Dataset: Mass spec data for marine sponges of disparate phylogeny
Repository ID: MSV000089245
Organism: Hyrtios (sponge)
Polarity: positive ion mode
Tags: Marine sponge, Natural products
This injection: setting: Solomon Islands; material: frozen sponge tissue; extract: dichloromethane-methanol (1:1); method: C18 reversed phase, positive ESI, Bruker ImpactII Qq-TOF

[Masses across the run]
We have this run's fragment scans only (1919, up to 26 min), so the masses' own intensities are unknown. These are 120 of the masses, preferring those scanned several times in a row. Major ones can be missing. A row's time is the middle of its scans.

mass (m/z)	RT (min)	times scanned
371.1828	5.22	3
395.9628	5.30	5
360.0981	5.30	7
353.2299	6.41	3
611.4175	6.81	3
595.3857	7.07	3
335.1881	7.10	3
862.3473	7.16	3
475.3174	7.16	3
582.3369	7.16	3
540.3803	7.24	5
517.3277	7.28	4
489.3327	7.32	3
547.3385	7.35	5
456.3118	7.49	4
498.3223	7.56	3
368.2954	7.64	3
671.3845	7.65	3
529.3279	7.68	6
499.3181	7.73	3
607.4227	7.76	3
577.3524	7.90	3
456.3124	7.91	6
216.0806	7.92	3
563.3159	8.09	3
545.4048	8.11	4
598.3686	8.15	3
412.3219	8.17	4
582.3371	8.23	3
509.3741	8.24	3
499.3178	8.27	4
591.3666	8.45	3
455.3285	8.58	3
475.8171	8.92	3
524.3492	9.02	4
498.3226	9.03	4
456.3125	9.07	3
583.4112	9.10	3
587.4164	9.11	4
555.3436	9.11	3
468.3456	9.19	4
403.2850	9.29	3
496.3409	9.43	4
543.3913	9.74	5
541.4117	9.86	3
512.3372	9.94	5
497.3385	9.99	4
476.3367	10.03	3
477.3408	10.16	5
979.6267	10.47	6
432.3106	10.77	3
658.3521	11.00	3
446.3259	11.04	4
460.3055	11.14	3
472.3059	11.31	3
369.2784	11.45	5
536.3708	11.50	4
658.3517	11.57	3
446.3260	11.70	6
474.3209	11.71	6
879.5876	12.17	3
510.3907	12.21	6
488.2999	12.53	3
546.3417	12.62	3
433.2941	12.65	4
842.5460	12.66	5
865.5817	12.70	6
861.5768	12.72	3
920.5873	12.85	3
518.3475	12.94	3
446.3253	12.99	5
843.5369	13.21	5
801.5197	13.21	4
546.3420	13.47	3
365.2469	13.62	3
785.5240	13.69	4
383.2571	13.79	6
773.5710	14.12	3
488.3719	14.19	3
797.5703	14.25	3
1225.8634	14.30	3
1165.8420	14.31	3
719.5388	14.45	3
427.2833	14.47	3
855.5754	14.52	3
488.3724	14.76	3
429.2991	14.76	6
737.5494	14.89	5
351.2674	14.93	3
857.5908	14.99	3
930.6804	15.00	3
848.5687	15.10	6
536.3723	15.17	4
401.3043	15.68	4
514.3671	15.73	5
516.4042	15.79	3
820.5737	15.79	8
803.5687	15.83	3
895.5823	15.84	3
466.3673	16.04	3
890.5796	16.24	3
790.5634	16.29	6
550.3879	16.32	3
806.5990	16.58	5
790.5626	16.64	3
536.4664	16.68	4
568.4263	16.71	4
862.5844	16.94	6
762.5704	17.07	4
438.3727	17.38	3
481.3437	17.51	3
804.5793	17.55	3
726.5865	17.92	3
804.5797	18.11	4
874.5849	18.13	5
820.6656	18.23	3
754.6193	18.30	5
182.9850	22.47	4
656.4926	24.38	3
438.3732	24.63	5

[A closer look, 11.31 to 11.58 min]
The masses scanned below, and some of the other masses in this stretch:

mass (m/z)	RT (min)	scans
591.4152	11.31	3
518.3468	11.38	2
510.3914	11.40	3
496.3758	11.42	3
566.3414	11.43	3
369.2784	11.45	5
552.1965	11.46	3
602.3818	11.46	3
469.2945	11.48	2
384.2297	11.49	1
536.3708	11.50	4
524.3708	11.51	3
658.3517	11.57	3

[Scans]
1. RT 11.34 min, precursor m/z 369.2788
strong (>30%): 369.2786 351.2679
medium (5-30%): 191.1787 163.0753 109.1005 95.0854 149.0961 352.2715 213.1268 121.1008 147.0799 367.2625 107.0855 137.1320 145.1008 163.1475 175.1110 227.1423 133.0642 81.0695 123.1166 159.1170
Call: Ion formula C25H37O2+; adduct and structure open. (p = 1.00).
Assigned peaks:
  369.2786 C25H37O2+ precursor
  351.2679 C25H35O+
  227.1423 C16H19O+
  213.1268 C15H17O+
  175.1110 C12H15O+
  163.1475 C12H19+
  163.0753 C10H11O2+
  159.1170 C12H15+
  149.0961 C10H13O+
  147.0799 C10H11O+
  145.1008 C11H13+
  137.1320 C10H17+
  133.0642 C9H9O+
  123.1166 C9H15+
  121.1008 C9H13+
  109.1005 C8H13+
  107.0855 C8H11+
  95.0854 C7H11+
  81.0695 C6H9+

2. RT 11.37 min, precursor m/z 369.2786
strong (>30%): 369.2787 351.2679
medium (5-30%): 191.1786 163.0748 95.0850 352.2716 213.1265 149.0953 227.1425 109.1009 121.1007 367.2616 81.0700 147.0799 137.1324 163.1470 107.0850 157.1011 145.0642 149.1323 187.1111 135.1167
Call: Ion formula C25H37O2+; adduct and structure open. (p = 1.00).
Assigned peaks:
  369.2787 C25H37O2+ precursor
  351.2679 C25H35O+
  227.1425 C16H19O+
  213.1265 C15H17O+
  187.1111 C13H15O+
  163.1470 C12H19+
  163.0748 C10H11O2+
  157.1011 C12H13+
  149.1323 C11H17+
  149.0953 C10H13O+
  147.0799 C10H11O+
  145.0642 C10H9O+
  137.1324 C10H17+
  135.1167 C10H15+
  121.1007 C9H13+
  109.1009 C8H13+
  107.0850 C8H11+
  95.0850 C7H11+
  81.0700 C6H9+

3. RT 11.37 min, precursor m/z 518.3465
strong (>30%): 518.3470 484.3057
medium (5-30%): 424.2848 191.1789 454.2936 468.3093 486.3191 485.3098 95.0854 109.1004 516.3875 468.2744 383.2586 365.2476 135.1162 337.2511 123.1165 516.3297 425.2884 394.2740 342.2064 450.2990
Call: Ion formula C30H48NO6+; adduct and structure open. (p = 0.93).
Assigned peaks:
  518.3470 C30H48NO6+ precursor
  486.3191 C29H44NO5+
  484.3057 C29H42NO5+
  468.3093 C29H42NO4+
  454.2936 C28H40NO4+
  450.2990 C29H40NO3+
  424.2848 C27H38NO3+
  383.2586 C25H35O3+
  342.2064 C21H28NO3+
  337.2511 C24H33O+
  135.1162 C10H15+
  123.1165 C9H15+
  109.1004 C8H13+
  95.0854 C7H11+

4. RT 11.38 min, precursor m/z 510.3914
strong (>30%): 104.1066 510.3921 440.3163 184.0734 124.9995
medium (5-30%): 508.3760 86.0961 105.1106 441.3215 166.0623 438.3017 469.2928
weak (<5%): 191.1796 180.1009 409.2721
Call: C26H57NO6P+; most likely C26H56NO6P as [M+H]+. No structure assigned. (p = 0.98). Likely class: Glycerophospholipids.
Assigned peaks:
  510.3921 C26H57NO6P+ precursor
  409.2721 C20H42O6P+
  184.0734 C5H15NO4P+
  180.1009 C10H14NO2+
  166.0623 C5H13NO3P+
  124.9995 C2H6O4P+
  104.1066 C5H14NO+
  86.0961 C5H12N+

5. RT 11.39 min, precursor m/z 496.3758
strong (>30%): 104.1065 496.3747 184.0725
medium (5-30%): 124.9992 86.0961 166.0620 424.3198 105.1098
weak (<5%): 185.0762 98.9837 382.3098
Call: Probably LPC O-17:0, C25H54NO6P, as [M+H]+. (p = 0.79).
Assigned peaks:
  496.3747 C25H55NO6P+ precursor
  424.3198 C21H47NO5P+
  184.0725 C5H15NO4P+
  166.0620 C5H13NO3P+
  124.9992 C2H6O4P+
  104.1065 C5H14NO+
  86.0961 C5H12N+

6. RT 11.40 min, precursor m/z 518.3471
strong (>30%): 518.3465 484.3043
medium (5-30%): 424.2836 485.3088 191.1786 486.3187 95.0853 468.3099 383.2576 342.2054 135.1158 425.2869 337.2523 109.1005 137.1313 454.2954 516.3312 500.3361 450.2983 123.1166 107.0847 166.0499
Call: C30H48NO6+; most likely C30H47NO6 as [M+H]+. No structure assigned. (p = 0.83).
Assigned peaks:
  518.3465 C30H48NO6+ precursor
  500.3361 C30H46NO5+
  486.3187 C29H44NO5+
  484.3043 C29H42NO5+
  468.3099 C29H42NO4+
  454.2954 C28H40NO4+
  450.2983 C29H40NO3+
  424.2836 C27H38NO3+
  383.2576 C25H35O3+
  342.2054 C21H28NO3+
  337.2523 C24H33O+
  166.0499 C8H8NO3+
  137.1313 C10H17+
  135.1158 C10H15+
  123.1166 C9H15+
  109.1005 C8H13+
  107.0847 C8H11+
  95.0853 C7H11+

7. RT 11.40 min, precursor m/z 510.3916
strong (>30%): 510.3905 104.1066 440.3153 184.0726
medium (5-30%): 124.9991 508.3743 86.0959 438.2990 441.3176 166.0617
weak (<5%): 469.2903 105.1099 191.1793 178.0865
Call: C26H57NO6P+; most likely C26H56NO6P as [M+H]+. No structure assigned. (p = 0.98). Likely class: Glycerophospholipids.
Assigned peaks:
  510.3905 C26H57NO6P+ precursor
  438.2990 C21H45NO6P+
  184.0726 C5H15NO4P+
  166.0617 C5H13NO3P+
  124.9991 C2H6O4P+
  104.1066 C5H14NO+
  86.0959 C5H12N+

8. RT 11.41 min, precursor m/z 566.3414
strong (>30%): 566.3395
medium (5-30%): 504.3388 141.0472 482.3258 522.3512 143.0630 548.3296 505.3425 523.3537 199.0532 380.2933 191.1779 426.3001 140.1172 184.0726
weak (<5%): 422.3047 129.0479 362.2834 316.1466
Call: Losses from the precursor: H2O to 548.3296, CO2 to 522.3512. Small ions: 140.1172 C7H14N3+.

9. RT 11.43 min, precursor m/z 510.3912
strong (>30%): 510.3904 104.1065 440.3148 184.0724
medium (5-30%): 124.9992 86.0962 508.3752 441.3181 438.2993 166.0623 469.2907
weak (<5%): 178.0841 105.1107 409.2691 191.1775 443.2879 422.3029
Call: C26H57NO6P+; most likely C26H56NO6P as [M+H]+. No structure assigned. (p = 0.98). Likely class: Glycerophospholipids.
Assigned peaks:
  510.3904 C26H57NO6P+ precursor
  440.3148 C21H47NO6P+
  438.2993 C21H45NO6P+
  422.3029 C21H45NO5P+
  409.2691 C20H42O6P+
  184.0724 C5H15NO4P+
  166.0623 C5H13NO3P+
  124.9992 C2H6O4P+
  104.1065 C5H14NO+
  86.0962 C5H12N+

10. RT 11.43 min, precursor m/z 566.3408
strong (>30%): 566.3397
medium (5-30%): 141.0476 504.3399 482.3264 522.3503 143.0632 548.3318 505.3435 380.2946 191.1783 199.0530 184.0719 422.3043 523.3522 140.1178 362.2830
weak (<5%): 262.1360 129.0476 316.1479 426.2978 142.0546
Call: Losses from the precursor: CO2 to 522.3503. Small ions: 140.1178 C7H14N3+.

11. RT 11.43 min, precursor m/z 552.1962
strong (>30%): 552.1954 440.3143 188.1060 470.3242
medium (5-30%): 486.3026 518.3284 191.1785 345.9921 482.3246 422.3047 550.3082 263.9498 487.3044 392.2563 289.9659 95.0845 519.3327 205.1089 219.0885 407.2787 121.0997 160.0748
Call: Small ions: 95.0845 C7H11+.

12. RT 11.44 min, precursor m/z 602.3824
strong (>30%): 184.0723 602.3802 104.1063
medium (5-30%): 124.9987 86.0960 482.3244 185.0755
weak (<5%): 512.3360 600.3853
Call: C31H57NO8P+; most likely C31H56NO8P as [M+H]+. No structure assigned. (p = 0.96). Likely class: Glycerophospholipids.
Assigned peaks:
  602.3802 C31H57NO8P+ precursor
  184.0723 C5H15NO4P+
  124.9987 C2H6O4P+
  104.1063 C5H14NO+
  86.0960 C5H12N+

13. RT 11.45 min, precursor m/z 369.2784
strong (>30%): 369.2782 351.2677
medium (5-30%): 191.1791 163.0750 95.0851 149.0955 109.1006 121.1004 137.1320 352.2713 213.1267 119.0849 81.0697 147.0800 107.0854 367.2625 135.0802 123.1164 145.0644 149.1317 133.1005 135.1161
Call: Ion formula C25H37O2+; adduct and structure open. (p = 1.00).
Assigned peaks:
  369.2782 C25H37O2+ precursor
  351.2677 C25H35O+
  213.1267 C15H17O+
  163.0750 C10H11O2+
  149.1317 C11H17+
  149.0955 C10H13O+
  147.0800 C10H11O+
  145.0644 C10H9O+
  137.1320 C10H17+
  135.1161 C10H15+
  135.0802 C9H11O+
  133.1005 C10H13+
  123.1164 C9H15+
  121.1004 C9H13+
  119.0849 C9H11+
  109.1006 C8H13+
  107.0854 C8H11+
  95.0851 C7H11+
  81.0697 C6H9+

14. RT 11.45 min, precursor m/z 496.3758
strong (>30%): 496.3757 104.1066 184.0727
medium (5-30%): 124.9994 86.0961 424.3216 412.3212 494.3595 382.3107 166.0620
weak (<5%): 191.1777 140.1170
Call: Probably LPC O-17:0, C25H54NO6P, as [M+H]+. (p = 0.77).
Assigned peaks:
  496.3757 C25H55NO6P+ precursor
  184.0727 C5H15NO4P+
  166.0620 C5H13NO3P+
  124.9994 C2H6O4P+
  104.1066 C5H14NO+
  86.0961 C5H12N+

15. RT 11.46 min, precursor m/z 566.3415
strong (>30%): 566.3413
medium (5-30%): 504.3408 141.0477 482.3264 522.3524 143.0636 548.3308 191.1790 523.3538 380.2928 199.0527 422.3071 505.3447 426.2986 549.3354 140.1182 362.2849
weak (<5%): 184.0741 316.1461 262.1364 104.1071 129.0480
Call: Losses from the precursor: H2O to 548.3308, CO2 to 522.3524. Small ions: 104.1071 C5H14NO+. Often a marker: 104.1071 (choline); isomers are possible.

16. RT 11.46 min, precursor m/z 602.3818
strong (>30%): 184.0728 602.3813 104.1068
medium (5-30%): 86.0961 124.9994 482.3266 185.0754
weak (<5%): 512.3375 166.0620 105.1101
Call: C31H57NO8P+; most likely C31H56NO8P as [M+H]+. No structure assigned. (p = 0.96). Likely class: Glycerophospholipids.
Assigned peaks:
  602.3813 C31H57NO8P+ precursor
  482.3266 C30H44NO4+
  184.0728 C5H15NO4P+
  124.9994 C2H6O4P+
  104.1068 C5H14NO+
  86.0961 C5H12N+

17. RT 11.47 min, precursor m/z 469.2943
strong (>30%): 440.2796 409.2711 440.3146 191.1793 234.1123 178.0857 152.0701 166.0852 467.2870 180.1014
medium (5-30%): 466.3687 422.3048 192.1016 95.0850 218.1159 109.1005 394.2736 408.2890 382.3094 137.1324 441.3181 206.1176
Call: Losses from the precursor: C2H4O2 to 409.2711. Small ions: 137.1324 C10H17+, 109.1005 C8H13+, 95.0850 C7H11+.

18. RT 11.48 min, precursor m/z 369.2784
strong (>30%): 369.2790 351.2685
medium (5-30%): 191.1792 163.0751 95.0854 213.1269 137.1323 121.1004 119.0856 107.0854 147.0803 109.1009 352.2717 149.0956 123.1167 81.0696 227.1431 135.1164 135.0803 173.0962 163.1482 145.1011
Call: Ion formula C25H37O2+; adduct and structure open. (p = 1.00).
Assigned peaks:
  369.2790 C25H37O2+ precursor
  351.2685 C25H35O+
  227.1431 C16H19O+
  213.1269 C15H17O+
  173.0962 C12H13O+
  163.1482 C12H19+
  163.0751 C10H11O2+
  149.0956 C10H13O+
  147.0803 C10H11O+
  145.1011 C11H13+
  137.1323 C10H17+
  135.1164 C10H15+
  135.0803 C9H11O+
  123.1167 C9H15+
  121.1004 C9H13+
  119.0856 C9H11+
  109.1009 C8H13+
  107.0854 C8H11+
  95.0854 C7H11+
  81.0696 C6H9+

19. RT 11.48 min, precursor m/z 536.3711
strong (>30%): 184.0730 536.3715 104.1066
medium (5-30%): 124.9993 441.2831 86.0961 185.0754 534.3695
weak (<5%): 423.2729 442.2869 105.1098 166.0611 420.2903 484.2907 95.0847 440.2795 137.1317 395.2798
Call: LPC 19:1, C27H54NO7P, [M+H]+; lysophosphatidylcholine by its class-specific fragments.
Assigned peaks:
  184.0730 C5H15NO4P+
  124.9993 C2H6O4P+
  104.1066 C5H14NO+
  86.0961 C5H12N+

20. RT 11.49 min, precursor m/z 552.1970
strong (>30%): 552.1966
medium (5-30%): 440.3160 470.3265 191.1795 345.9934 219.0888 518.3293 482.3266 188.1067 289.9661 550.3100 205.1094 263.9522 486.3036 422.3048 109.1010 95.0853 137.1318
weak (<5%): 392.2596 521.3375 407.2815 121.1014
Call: Small ions: 137.1318 C10H17+, 121.1014 C9H13+, 109.1010 C8H13+, 95.0853 C7H11+.

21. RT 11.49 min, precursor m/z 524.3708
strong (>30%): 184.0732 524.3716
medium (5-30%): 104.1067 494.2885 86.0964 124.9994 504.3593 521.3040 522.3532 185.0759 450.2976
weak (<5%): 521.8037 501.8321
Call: Level 3: LPC 18:0 | C26H54NO7P | [M+H]+. Branching and the place of the chain on the backbone are not determined.
Assigned peaks:
  524.3716 C26H55NO7P+ precursor
  450.2976 C22H45NO6P+
  184.0732 C5H15NO4P+
  124.9994 C2H6O4P+
  104.1067 C5H14NO+
  86.0964 C5H12N+

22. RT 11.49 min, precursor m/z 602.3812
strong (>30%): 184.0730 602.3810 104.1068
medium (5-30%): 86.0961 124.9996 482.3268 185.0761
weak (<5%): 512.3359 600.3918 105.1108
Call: C31H57NO8P+; most likely C31H56NO8P as [M+H]+. No structure assigned. (p = 0.96). Likely class: Glycerophospholipids.
Assigned peaks:
  602.3810 C31H57NO8P+ precursor
  482.3268 C30H44NO4+
  184.0730 C5H15NO4P+
  124.9996 C2H6O4P+
  104.1068 C5H14NO+
  86.0961 C5H12N+

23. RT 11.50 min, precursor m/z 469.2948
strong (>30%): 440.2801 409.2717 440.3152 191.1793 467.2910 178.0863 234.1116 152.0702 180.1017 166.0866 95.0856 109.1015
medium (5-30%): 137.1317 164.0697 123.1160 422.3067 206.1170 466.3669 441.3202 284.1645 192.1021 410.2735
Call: Losses from the precursor: C2H4O2 to 409.2717. Small ions: 166.0866 C9H12NO2+, 137.1317 C10H17+, 123.1160 C9H15+, 109.1015 C8H13+, 95.0856 C7H11+.

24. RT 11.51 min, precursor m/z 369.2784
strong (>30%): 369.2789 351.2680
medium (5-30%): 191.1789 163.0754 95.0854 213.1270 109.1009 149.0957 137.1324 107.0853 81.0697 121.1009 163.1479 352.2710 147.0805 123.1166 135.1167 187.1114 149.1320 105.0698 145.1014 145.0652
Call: Ion formula C25H37O2+; adduct and structure open. (p = 1.00).
Assigned peaks:
  369.2789 C25H37O2+ precursor
  351.2680 C25H35O+
  213.1270 C15H17O+
  187.1114 C13H15O+
  163.1479 C12H19+
  163.0754 C10H11O2+
  149.1320 C11H17+
  149.0957 C10H13O+
  147.0805 C10H11O+
  145.1014 C11H13+
  145.0652 C10H9O+
  137.1324 C10H17+
  135.1167 C10H15+
  123.1166 C9H15+
  121.1009 C9H13+
  109.1009 C8H13+
  107.0853 C8H11+
  105.0698 C8H9+
  95.0854 C7H11+
  81.0697 C6H9+

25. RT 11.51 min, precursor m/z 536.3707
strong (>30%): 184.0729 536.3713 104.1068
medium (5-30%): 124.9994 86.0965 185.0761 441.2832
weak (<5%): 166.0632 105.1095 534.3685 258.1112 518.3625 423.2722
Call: LPC 19:1, C27H54NO7P, [M+H]+; lysophosphatidylcholine by its class-specific fragments.
Assigned peaks:
  184.0729 C5H15NO4P+
  124.9994 C2H6O4P+
  104.1068 C5H14NO+
  86.0965 C5H12N+

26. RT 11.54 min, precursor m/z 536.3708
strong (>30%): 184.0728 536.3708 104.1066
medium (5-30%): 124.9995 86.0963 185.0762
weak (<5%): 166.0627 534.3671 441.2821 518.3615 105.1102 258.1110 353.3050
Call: Fragments are those of a lysophosphatidylcholine. Mass fits LPC 19:1, C27H54NO7P, as [M+H]+. The chain is known only by its carbons and double bonds.
Assigned peaks:
  184.0728 C5H15NO4P+
  124.9995 C2H6O4P+
  104.1066 C5H14NO+
  86.0963 C5H12N+

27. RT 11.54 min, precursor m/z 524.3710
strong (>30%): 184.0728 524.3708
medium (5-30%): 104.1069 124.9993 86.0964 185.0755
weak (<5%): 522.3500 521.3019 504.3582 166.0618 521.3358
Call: lysophosphatidylcholine; LPC 18:0; C26H54NO7P; [M+H]+. Branching and the place of the chain on the backbone are not determined.
Assigned peaks:
  524.3708 C26H55NO7P+ precursor
  184.0728 C5H15NO4P+
  124.9993 C2H6O4P+
  104.1069 C5H14NO+
  86.0964 C5H12N+

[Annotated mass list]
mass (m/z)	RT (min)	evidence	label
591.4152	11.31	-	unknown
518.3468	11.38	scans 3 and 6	probably C30H47NO6 [M+H]+
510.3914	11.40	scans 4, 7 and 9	probably C26H56NO6P [M+H]+
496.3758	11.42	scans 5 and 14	likely LPC O-17:0, C25H54NO6P [M+H]+
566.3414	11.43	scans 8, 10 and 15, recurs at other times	unknown (perhaps background, or a peak's tail)
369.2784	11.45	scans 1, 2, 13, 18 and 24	C25H37O2+
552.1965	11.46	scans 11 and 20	unknown
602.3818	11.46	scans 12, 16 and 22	probably C31H56NO8P [M+H]+
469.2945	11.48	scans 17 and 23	unknown
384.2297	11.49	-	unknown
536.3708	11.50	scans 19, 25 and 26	LPC 19:1, C27H54NO7P [M+H]+
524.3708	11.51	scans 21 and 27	LPC 18:0, C26H54NO7P [M+H]+
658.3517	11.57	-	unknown